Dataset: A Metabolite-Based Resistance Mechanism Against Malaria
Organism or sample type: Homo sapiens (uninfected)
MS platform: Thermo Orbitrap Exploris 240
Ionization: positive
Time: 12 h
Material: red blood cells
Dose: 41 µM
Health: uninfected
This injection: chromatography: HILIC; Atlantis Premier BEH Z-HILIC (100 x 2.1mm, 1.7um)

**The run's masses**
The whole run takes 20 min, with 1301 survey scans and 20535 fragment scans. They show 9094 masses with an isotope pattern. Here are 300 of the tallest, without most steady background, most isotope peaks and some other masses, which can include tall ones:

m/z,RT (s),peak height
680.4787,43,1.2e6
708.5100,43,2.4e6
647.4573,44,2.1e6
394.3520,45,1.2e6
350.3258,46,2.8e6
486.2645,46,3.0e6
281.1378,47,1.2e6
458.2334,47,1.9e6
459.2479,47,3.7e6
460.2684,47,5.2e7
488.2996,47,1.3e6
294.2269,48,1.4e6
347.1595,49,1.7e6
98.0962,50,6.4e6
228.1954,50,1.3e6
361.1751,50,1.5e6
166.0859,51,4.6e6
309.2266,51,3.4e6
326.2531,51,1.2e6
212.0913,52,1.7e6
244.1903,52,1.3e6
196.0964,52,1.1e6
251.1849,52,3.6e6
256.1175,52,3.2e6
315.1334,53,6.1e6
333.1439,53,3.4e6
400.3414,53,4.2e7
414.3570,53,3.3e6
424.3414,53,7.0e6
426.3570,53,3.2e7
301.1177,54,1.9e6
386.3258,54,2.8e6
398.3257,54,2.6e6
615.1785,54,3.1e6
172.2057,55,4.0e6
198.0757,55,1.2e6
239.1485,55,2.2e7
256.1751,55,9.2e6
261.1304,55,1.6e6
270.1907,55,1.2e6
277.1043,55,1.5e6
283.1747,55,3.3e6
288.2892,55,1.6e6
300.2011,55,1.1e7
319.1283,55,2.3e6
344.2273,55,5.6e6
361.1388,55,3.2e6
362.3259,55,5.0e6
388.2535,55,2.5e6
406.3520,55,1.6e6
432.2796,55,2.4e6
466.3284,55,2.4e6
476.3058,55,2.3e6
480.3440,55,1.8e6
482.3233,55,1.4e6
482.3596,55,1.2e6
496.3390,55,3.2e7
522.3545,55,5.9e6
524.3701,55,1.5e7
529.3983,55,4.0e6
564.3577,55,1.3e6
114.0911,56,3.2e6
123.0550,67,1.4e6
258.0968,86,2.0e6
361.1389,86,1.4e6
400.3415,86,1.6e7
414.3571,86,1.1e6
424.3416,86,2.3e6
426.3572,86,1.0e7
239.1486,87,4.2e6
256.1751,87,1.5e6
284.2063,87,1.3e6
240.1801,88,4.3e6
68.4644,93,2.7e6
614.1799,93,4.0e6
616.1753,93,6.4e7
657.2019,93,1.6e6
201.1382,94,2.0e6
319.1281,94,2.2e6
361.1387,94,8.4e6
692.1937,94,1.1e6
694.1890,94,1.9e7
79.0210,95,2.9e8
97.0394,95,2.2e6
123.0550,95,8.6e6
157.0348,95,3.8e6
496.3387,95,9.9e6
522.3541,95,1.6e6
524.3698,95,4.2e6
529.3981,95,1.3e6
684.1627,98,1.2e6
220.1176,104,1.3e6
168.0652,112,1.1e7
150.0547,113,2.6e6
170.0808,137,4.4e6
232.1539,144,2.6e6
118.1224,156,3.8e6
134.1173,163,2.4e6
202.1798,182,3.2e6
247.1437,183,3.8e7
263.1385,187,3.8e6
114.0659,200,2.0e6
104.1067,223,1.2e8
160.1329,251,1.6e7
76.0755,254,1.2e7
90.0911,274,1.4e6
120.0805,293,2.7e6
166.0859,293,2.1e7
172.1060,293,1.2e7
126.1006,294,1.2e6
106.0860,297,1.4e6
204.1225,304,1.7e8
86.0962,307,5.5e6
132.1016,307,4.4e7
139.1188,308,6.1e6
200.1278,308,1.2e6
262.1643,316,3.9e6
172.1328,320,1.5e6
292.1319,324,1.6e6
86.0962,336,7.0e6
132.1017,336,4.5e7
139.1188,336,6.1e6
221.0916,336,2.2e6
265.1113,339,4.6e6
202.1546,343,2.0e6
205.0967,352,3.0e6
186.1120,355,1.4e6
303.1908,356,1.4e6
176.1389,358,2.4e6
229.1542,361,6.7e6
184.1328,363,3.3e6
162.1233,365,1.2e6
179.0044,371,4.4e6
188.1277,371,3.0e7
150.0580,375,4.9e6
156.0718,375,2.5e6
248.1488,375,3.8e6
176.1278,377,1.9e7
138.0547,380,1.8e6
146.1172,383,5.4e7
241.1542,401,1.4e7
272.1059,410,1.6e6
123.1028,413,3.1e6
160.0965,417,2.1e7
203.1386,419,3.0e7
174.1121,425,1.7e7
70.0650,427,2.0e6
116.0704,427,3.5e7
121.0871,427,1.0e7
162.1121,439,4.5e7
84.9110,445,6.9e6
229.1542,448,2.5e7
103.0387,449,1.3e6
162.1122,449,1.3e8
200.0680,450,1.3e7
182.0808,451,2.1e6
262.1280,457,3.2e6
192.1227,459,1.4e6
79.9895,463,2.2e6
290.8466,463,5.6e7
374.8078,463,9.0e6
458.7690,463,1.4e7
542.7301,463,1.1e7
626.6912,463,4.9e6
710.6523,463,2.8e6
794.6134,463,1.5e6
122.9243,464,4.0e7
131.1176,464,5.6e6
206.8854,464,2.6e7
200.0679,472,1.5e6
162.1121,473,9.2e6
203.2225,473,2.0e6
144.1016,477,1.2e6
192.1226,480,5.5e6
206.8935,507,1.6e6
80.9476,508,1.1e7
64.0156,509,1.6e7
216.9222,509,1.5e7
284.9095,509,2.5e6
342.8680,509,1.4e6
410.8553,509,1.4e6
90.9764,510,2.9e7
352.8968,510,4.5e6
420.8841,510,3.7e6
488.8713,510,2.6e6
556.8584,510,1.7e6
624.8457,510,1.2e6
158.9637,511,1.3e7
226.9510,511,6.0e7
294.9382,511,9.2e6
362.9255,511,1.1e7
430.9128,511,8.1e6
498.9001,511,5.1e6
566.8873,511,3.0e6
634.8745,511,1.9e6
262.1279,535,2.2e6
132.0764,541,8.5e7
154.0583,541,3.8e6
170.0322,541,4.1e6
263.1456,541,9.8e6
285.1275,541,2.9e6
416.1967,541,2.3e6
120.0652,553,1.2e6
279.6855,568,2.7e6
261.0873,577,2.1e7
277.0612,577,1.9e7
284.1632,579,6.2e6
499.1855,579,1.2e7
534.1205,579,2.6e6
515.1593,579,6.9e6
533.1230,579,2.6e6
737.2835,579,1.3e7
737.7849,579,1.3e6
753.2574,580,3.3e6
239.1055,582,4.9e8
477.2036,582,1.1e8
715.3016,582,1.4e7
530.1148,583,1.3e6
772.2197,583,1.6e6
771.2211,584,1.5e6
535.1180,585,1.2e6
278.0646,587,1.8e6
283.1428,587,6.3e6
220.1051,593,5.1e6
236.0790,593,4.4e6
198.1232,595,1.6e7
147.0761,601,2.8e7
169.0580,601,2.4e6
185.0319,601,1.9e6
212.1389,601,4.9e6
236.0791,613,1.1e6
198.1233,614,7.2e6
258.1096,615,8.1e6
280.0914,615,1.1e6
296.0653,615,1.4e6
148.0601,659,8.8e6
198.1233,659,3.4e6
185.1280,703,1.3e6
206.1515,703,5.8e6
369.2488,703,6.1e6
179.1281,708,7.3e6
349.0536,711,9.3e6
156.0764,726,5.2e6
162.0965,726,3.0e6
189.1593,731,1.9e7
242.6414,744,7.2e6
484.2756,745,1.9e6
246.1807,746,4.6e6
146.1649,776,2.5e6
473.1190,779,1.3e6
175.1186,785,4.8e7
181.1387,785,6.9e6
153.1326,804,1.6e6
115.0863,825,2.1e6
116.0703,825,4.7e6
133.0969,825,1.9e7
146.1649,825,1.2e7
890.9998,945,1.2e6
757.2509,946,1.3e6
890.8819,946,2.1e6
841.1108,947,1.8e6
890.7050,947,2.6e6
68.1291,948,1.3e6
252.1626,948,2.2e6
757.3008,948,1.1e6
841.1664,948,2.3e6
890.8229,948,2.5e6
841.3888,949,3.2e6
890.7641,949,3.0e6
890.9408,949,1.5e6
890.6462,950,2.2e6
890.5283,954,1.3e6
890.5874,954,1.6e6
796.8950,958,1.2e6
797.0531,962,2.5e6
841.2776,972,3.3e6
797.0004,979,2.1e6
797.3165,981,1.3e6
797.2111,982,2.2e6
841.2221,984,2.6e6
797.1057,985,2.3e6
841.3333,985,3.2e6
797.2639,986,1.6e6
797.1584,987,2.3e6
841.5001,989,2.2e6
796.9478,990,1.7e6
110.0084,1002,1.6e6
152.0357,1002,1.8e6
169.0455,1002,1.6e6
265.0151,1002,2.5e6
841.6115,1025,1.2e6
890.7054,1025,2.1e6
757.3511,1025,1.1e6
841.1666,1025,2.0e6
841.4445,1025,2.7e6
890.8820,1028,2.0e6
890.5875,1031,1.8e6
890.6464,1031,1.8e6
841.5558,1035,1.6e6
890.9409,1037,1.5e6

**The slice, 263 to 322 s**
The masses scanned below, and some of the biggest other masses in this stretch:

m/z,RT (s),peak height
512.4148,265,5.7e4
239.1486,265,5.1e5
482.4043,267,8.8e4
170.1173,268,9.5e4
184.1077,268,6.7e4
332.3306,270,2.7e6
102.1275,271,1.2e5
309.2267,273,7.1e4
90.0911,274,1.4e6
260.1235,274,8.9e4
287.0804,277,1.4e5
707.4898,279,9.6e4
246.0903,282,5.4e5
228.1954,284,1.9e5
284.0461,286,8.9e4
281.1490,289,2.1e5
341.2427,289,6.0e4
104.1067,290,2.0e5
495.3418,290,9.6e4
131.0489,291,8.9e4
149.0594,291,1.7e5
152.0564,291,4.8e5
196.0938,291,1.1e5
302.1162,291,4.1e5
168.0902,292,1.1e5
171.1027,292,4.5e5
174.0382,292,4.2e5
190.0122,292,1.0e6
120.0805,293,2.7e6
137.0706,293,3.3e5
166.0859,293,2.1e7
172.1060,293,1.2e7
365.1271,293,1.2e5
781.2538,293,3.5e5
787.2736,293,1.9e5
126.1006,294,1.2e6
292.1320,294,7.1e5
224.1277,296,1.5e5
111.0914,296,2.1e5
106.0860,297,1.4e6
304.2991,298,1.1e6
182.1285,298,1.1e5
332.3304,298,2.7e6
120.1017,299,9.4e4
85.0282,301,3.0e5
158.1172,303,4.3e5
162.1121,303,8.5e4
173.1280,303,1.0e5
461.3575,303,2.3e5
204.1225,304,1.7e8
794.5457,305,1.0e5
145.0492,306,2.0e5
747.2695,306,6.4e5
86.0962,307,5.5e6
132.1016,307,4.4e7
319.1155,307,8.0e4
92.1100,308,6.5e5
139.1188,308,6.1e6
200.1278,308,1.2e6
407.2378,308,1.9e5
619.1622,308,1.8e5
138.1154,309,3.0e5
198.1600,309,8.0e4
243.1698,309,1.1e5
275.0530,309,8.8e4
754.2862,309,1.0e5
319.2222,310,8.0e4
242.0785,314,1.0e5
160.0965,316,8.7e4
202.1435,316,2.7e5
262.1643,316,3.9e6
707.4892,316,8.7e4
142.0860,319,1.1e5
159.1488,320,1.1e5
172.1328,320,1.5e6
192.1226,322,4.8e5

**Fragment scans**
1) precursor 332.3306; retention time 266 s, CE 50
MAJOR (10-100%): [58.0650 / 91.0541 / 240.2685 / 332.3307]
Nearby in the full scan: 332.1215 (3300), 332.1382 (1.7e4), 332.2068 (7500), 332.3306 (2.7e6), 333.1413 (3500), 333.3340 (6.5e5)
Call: Composition C23H42N+; not identified further. Confidence 1.00.
Fragment ions: 58.0650 C3H8N+ | 91.0541 C7H7+ | 240.2685 C16H34N+ loss of C7H8 | 332.3307 C23H42N+ (precursor)

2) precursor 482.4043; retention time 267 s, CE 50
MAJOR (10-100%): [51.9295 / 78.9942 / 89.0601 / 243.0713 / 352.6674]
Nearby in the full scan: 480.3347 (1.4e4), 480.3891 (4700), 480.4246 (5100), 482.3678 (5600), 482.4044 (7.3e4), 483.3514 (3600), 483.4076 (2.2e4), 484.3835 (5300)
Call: Composition C25H56NO7+; not identified further. A better scan would help confirm this. Some main peaks are unassigned, so the spectrum may be mixed.

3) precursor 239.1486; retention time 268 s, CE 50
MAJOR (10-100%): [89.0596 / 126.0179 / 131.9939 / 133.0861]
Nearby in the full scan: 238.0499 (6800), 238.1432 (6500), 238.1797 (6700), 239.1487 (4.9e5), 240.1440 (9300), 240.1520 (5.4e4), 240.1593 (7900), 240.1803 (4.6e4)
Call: [M+H]+ of C10H22O6; best candidate, uncertain: pentaethylene glycol, OCCOCCOCCOCCOCCO. Confidence 0.59.
Fragment ions: 89.0596 C4H9O2+ | 133.0861 C6H13O3+
Possible structures for C10H22O6 [M+H]+ (probability): pentaethylene glycol, OCCOCCOCCOCCOCCO, p=0.59 | other, p=0.41

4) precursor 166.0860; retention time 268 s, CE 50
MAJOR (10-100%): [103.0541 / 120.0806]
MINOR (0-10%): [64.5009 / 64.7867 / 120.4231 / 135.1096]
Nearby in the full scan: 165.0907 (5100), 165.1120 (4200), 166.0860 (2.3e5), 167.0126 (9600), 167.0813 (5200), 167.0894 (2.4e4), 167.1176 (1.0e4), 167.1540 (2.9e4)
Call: Likely formula C9H11NO2 ([M+H]+, ion C9H12NO2+). Confidence 0.84.
Fragment ions: 103.0541 C8H7+ loss of CH5NO2 | 120.0806 C8H10N+ loss of CH2O2
Possible structures for C9H11NO2 [M+H]+ (probability): Phenylalanine, NC(Cc1ccccc1)C(=O)O, p=0.37 | other, p=0.63

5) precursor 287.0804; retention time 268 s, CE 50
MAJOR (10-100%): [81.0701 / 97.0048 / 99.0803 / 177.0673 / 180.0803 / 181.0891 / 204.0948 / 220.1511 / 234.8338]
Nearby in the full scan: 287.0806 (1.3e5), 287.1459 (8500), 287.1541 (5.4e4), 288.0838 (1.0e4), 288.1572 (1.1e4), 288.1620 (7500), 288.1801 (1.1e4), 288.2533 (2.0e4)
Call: Ion formula probably C9H21O6P2+.

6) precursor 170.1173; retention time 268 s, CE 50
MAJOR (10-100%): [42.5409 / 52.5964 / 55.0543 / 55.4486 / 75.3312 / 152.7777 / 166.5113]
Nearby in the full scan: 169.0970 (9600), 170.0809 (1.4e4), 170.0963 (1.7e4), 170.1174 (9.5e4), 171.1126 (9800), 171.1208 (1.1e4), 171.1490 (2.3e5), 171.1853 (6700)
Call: Composition C9H16NO2+; not identified further. A better scan would help confirm this. Some main peaks are unassigned, so the spectrum may be mixed.

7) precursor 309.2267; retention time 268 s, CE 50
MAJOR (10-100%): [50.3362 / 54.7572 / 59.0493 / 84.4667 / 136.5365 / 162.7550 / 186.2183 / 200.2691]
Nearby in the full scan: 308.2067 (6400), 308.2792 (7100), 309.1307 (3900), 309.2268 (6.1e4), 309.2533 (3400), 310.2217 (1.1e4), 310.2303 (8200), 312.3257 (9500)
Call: Composition C15H33O6+; not identified further. A better scan would help confirm this. Some main peaks are unassigned, so the spectrum may be mixed.

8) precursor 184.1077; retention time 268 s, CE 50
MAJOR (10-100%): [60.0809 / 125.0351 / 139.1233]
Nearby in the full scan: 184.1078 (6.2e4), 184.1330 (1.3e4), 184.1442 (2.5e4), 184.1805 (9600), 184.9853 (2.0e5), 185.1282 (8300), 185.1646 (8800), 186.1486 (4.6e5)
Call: Ion formula probably C8H14N3O2+. Confidence 0.88. The spectrum may be mixed.
Fragment ions: 60.0809 C3H10N+ | 125.0351 C5H5N2O2+ loss of C3H9N
Possible structures for C8H14N3O2 [M]+ (probability): C[N+](C)(C)Cc1c[nH]c(=O)[nH]c1=O (in silico), p=0.23 | other, p=0.77

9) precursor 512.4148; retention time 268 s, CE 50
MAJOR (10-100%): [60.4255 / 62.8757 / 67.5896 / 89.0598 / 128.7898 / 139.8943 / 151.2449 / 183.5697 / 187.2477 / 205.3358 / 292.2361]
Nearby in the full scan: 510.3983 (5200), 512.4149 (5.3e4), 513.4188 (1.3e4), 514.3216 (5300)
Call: Ion formula probably C26H58NO8+. Some main peaks are unassigned, so the spectrum may be mixed.

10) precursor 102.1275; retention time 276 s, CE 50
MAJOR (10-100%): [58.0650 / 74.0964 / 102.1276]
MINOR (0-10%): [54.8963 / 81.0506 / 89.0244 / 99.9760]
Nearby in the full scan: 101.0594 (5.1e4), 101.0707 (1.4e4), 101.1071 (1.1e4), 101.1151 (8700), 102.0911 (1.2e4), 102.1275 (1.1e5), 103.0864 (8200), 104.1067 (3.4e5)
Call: Likely formula C6H15N ([M+H]+, ion C6H16N+). Confidence 0.96.
Fragment ions: 58.0650 C3H8N+ loss of C3H8 | 74.0964 C4H12N+ loss of C2H4 | 102.1276 C6H16N+ (precursor)
Possible structures for C6H15N [M+H]+ (probability): Triethylamine, CCN(CC)CC, p=0.49 | hexylamine, CCCCCCN, p=0.15 | methanidyl(pentan-2-yl)azanium, [CH2-][NH2+]C(C)CCC, p=0.05 | other, p=0.31

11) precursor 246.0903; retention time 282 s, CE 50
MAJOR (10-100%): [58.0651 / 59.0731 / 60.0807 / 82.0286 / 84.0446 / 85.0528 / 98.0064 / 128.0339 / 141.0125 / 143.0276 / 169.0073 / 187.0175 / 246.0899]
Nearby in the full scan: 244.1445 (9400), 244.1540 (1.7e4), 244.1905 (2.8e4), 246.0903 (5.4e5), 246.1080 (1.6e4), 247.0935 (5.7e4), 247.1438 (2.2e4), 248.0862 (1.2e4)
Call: Composition C9H16N3O3S+; not identified further. Confidence 0.99.
Fragment ions: 58.0651 C3H8N+ | 60.0807 C3H10N+ | 82.0286 C4H4NO+ | 84.0446 C4H6NO+ | 98.0064 C4H4NS+ | 128.0339 C5H6NO3+ | 141.0125 C5H5N2OS+ | 143.0276 C5H7N2OS+ | 169.0073 C6H5N2O2S+ | 187.0175 C6H7N2O3S+ loss of C3H9N | 246.0899 C9H16N3O3S+ (precursor)
Possible structures for C9H15N3O3S [M+H]+ (probability): C[N+](C)(C)C(CC1NC(=S)NC1=O)C(=O)[O-] (in silico), p=0.08 | C[N+](C)(C)C(C(=O)[O-])C(O)c1c[nH]c(=S)[nH]1, p=0.06 | other, p=0.86

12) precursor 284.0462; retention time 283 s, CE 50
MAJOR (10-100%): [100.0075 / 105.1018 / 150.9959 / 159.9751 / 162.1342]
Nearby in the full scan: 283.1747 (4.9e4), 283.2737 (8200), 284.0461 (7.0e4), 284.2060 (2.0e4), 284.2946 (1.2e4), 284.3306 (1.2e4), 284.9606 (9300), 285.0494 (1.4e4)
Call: Composition C9H15KN3O3S+; not identified further. This ion alone may not settle the call. Confidence 0.97.
Fragment ions: 105.1018 C4H13N2O+ | 159.9751 C7H5KS+•

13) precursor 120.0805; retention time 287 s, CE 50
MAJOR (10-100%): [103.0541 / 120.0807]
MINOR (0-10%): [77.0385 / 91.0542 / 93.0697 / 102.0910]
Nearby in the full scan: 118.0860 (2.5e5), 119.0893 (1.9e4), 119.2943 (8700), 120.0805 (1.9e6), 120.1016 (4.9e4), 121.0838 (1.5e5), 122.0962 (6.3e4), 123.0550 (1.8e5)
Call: This mass peaks at the same time as that of scan 4, which has this ion among its fragments, so it may be a piece formed before the scan. Without that clue: Composition C8H10N+; not identified further. May be an in-source fragment. Confidence 1.00.
Fragment ions: 77.0385 C6H5+ loss of C2H5N | 91.0542 C7H7+ loss of CH3N | 93.0697 C7H9+ loss of HCN | 103.0541 C8H7+ loss of NH3 | 120.0807 C8H10N+ (precursor)

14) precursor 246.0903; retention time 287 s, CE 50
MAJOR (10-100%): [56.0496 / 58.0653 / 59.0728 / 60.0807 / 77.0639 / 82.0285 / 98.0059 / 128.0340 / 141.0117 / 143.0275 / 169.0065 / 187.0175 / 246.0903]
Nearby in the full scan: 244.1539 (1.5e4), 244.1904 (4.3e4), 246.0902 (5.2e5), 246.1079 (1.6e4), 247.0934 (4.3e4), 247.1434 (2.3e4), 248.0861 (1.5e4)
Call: Composition C9H16N3O3S+; not identified further. Confidence 0.99.
Fragment ions: 56.0496 C3H6N+ | 58.0653 C3H8N+ | 60.0807 C3H10N+ | 82.0285 C4H4NO+ | 98.0059 C4H4NS+ | 128.0340 C5H6NO3+ | 141.0117 C5H5N2OS+ | 143.0275 C5H7N2OS+ | 169.0065 C6H5N2O2S+ | 187.0175 C6H7N2O3S+ loss of C3H9N | 246.0903 C9H16N3O3S+ (precursor)
Possible structures for C9H15N3O3S [M+H]+ (probability): C[N+](C)(C)C(CC1NC(=S)NC1=O)C(=O)[O-] (in silico), p=0.08 | C[N+](C)(C)C(C(=O)[O-])C(O)c1c[nH]c(=S)[nH]1, p=0.06 | other, p=0.86

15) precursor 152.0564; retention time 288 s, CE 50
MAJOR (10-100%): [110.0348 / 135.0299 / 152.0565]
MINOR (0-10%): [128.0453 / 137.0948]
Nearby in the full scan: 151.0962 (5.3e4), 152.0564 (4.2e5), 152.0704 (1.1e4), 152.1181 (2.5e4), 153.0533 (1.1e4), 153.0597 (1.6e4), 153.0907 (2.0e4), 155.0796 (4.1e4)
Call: Composition C5H6N5O+; not identified further. Confidence 1.00. Class: Imidazopyrimidines.
Fragment ions: 110.0348 C4H4N3O+ loss of CH2N2 | 135.0299 C5H3N4O+ loss of NH3 | 152.0565 C5H6N5O+ (precursor)

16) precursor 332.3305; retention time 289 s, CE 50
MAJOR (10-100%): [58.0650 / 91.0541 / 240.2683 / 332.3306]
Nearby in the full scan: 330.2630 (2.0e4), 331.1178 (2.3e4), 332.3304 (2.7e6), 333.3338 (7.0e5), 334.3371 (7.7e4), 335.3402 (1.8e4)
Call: Benzyl-dimethyl-tetradecylammonium, CCCCCCCCCCCCCC[N+](C)(C)Cc1ccccc1 or a close isomer (C23H42N, [M]+). Confidence 0.97.
Fragment ions: 58.0650 C3H8N+ | 91.0541 C7H7+ | 240.2683 C16H34N+ loss of C7H8 | 332.3306 C23H42N+ (precursor)

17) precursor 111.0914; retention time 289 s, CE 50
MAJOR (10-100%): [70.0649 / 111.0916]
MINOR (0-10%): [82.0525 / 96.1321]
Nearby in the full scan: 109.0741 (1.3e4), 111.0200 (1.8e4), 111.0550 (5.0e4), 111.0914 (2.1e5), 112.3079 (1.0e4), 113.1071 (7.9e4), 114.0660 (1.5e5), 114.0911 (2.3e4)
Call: Composition C6H11N2+; not identified further. Confidence 0.99.
Fragment ions: 70.0649 C4H8N+ loss of C2H3N | 111.0916 C6H11N2+ (precursor)

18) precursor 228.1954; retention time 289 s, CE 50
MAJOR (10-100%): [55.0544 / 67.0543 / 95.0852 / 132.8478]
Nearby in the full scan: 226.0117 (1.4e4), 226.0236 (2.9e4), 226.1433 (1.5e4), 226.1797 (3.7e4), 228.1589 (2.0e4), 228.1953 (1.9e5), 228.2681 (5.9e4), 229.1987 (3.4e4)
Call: Composition C13H26NO2+; not identified further. Confidence 1.00.
Fragment ions: 55.0544 C4H7+ | 67.0543 C5H7+ | 95.0852 C7H11+

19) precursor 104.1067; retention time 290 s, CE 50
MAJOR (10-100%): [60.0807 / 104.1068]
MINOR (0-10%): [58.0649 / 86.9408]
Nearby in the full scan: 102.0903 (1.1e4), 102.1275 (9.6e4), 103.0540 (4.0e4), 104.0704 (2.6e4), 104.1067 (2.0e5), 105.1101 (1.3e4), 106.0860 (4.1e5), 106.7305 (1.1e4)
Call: Composition C5H14NO+; not identified further. Confidence 1.00.
Fragment ions: 58.0649 C3H8N+ loss of C2H6O | 60.0807 C3H10N+ loss of C2H4O | 104.1068 C5H14NO+ (precursor)

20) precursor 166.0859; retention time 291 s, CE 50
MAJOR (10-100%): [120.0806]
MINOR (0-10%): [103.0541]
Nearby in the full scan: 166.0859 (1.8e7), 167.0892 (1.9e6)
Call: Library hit: Phenylalanine; C9H11NO2; [M+H]+; NC(Cc1ccccc1)C(=O)O.
Fragment ions: 103.0541 C8H7+ loss of CH5NO2 | 120.0806 C8H10N+ loss of CH2O2

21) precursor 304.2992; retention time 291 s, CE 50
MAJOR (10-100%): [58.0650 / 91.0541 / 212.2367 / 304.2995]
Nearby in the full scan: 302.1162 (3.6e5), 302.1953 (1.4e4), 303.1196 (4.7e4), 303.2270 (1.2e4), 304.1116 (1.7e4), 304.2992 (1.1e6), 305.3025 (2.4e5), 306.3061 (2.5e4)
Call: Composition C21H38N+; not identified further. Confidence 1.00.
Fragment ions: 58.0650 C3H8N+ | 91.0541 C7H7+ | 212.2367 C14H30N+ loss of C7H8 | 304.2995 C21H38N+ (precursor)

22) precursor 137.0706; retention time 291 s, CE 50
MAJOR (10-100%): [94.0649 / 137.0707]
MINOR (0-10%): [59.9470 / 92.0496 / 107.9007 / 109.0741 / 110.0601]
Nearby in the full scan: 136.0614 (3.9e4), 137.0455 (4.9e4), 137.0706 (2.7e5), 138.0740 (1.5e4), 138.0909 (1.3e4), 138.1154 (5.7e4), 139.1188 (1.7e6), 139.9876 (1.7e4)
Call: Composition C7H9N2O+; not identified further. Confidence 1.00.
Fragment ions: 92.0496 C6H6N+ loss of CH3NO | 94.0649 C6H8N+ loss of HNCO | 110.0601 C6H8NO+ loss of HCN | 137.0707 C7H9N2O+ (precursor)

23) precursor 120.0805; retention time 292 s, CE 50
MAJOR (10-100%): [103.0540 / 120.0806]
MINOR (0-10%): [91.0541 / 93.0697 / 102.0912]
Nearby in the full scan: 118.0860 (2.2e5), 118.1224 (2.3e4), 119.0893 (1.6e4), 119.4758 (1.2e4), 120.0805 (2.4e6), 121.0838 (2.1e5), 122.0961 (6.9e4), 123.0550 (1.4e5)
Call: Comes out with scan 20, whose fragments include this mass, so it may be a piece formed before the scan. From this scan alone: Composition C8H10N+; not identified further. May be an in-source fragment. Confidence 1.00.
Fragment ions: 91.0541 C7H7+ loss of CH3N | 93.0697 C7H9+ loss of HCN | 103.0540 C8H7+ loss of NH3 | 120.0806 C8H10N+ (precursor)

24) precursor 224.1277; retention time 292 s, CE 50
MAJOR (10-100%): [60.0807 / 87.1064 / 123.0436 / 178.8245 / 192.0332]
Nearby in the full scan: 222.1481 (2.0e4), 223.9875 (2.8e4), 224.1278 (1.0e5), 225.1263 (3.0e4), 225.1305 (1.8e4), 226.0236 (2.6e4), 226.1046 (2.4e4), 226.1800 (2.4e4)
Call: Composition C12H18NO3+; not identified further. Confidence 0.93.
Fragment ions: 60.0807 C3H10N+ | 123.0436 C7H7O2+

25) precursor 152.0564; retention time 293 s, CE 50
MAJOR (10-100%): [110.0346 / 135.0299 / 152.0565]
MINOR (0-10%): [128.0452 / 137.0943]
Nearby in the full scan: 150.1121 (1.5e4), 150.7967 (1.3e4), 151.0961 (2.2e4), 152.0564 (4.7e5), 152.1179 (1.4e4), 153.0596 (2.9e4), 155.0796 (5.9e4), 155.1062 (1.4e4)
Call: Composition C5H6N5O+; not identified further. Confidence 1.00.
Fragment ions: 110.0346 C4H4N3O+ loss of CH2N2 | 135.0299 C5H3N4O+ loss of NH3 | 152.0565 C5H6N5O+ (precursor)

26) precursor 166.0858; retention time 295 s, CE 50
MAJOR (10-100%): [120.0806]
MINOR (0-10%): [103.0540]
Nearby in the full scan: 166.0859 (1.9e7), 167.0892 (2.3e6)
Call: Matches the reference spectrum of Phenylalanine. Formula C9H11NO2, ion [M+H]+, structure NC(Cc1ccccc1)C(=O)O.
Fragment ions: 103.0540 C8H7+ loss of CH5NO2 | 120.0806 C8H10N+ loss of CH2O2

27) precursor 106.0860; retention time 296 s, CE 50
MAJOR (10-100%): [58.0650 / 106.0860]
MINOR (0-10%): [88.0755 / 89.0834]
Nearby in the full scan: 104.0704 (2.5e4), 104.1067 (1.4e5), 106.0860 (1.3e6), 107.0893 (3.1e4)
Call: Likely formula C4H11NO2 ([M+H]+, ion C4H12NO2+). Confidence 0.92.
Fragment ions: 58.0650 C3H8N+ loss of CH4O2 | 88.0755 C4H10NO+ loss of H2O | 106.0860 C4H12NO2+ (precursor)
Possible structures for C4H11NO2 [M+H]+ (probability): 2-hydroxy-N,N-dimethylethanamine oxide, C[N+](C)([O-])CCO, p=0.49 | other, p=0.51

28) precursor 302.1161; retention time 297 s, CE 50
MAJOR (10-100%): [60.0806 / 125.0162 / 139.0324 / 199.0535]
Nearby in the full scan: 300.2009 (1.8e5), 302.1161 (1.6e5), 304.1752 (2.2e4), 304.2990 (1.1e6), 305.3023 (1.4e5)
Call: Ion formula probably C12H20N3O4S+. A better scan would help confirm this. Confidence 0.70.
Fragment ions: 60.0806 C3H10N+ | 125.0162 C5H5N2S+ | 139.0324 C6H7N2S+ | 199.0535 C8H11N2O2S+

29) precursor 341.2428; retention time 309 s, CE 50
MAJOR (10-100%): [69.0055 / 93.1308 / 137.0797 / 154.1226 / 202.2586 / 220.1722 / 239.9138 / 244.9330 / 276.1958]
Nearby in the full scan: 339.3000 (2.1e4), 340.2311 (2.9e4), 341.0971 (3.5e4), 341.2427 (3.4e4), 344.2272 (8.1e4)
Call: Ion formula probably C18H33N2O4+. Some main peaks are unassigned, so the spectrum may be mixed. The spectrum may be mixed.

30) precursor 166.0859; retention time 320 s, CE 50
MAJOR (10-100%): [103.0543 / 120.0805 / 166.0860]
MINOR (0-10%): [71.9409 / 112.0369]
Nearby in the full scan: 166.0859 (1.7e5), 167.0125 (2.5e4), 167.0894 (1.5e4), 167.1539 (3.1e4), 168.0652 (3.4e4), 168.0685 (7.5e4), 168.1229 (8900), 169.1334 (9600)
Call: Likely formula C9H11NO2 ([M+H]+, ion C9H12NO2+). Confidence 0.97.
Fragment ions: 103.0543 C8H7+ loss of CH5NO2 | 120.0805 C8H10N+ loss of CH2O2 | 166.0860 C9H12NO2+ (precursor)
Possible structures for C9H11NO2 [M+H]+ (probability): Phenylalanine, NC(Cc1ccccc1)C(=O)O, p=0.37 | other, p=0.63

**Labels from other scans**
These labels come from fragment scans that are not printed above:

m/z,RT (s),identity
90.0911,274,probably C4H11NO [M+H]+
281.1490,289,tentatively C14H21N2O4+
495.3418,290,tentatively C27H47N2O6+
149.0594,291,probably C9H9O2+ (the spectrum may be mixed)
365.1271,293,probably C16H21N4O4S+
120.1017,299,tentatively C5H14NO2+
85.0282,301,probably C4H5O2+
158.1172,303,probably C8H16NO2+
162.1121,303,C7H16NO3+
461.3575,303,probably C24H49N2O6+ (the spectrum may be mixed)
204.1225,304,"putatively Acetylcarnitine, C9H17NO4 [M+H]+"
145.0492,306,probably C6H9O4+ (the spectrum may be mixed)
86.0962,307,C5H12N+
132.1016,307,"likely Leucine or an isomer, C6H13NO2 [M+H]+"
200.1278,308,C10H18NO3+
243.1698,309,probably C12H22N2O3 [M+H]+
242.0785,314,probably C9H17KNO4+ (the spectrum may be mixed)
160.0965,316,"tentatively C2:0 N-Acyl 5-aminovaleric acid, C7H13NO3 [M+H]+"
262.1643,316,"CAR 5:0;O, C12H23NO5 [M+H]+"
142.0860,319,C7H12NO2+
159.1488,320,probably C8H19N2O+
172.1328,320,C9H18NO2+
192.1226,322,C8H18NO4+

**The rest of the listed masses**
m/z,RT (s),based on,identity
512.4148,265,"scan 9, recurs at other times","tentatively C26H58NO8+ (the spectrum may be mixed) (perhaps background, or a peak's tail)"
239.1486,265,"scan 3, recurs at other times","tentatively pentaethylene glycol, C10H22O6 [M+H]+, usually a lab contaminant (perhaps background, or a peak's tail)"
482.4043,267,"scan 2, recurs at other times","probably C25H56NO7+ (the spectrum may be mixed) (perhaps background, or a peak's tail)"
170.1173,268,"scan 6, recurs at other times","probably C9H16NO2+ (the spectrum may be mixed) (perhaps background, or a peak's tail)"
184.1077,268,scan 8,tentatively C8H14N3O2+ (the spectrum may be mixed)
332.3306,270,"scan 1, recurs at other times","C23H42N+ (perhaps background, or a peak's tail)"
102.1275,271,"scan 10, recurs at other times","probably C6H15N [M+H]+ (perhaps background, or a peak's tail)"
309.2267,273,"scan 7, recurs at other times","probably C15H33O6+ (the spectrum may be mixed) (perhaps background, or a peak's tail)"
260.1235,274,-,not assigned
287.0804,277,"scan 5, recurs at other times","tentatively C9H21O6P2+ (perhaps background, or a peak's tail)"
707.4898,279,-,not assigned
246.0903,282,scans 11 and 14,C9H16N3O3S+
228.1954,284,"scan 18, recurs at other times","C13H26NO2+ (perhaps background, or a peak's tail)"
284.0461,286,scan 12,probably C9H15KN3O3S+
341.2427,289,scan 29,tentatively C18H33N2O4+ (the spectrum may be mixed)
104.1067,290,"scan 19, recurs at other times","C5H14NO+ (perhaps background, or a peak's tail)"
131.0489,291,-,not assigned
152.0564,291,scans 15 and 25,"C5H6N5O+, which with 174.0382 and 190.0122 fits [M+H]+ of C5H5N5O"
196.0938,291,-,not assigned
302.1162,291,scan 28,tentatively C12H20N3O4S+
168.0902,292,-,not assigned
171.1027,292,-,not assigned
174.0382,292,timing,probably [M+Na]+ of the molecule that gives 152.0564 (C5H5N5O)
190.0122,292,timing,probably [M+K]+ of the molecule that gives 152.0564 (C5H5N5O)
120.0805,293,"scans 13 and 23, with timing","C8H10N+, probably an in-source fragment of the molecule that gives 166.0859 (putatively Phenylalanine)"
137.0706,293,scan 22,C7H9N2O+
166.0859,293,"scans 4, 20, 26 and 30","putatively Phenylalanine, C9H11NO2 [M+H]+"
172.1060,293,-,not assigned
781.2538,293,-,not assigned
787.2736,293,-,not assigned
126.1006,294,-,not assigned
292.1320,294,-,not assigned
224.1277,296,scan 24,C12H18NO3+
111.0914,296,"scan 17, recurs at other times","C6H11N2+ (perhaps background, or a peak's tail)"
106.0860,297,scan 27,probably C4H11NO2 [M+H]+
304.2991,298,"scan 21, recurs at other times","C21H38N+ (perhaps background, or a peak's tail)"
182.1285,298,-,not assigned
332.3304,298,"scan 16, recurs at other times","Benzyl-dimethyl-tetradecylammonium or an isomer, C23H42N [M]+, usually a lab contaminant (perhaps background, or a peak's tail)"
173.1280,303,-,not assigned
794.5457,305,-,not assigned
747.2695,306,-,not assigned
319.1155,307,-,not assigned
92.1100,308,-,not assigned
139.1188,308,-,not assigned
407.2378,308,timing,probably [2M+H]+ of the molecule that gives 204.1225 (putatively Acetylcarnitine)
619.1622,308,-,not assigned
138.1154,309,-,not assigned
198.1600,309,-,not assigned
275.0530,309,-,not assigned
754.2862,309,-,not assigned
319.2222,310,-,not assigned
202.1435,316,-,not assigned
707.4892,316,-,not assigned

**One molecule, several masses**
- At 291 s, 3 masses probably come from one molecule, C5H5N5O: 152.0564 [M+H]+, 174.0382 [M+Na]+ and 190.0122 [M+K]+.
- At 293 s, 2 masses probably come from one molecule, putatively Phenylalanine (C9H11NO2): 166.0859 [M+H]+ and 120.0805 fragment.
- At 304 s, 2 masses probably come from one molecule, putatively Acetylcarnitine (C9H17NO4): 204.1225 [M+H]+ and 407.2378 [2M+H]+.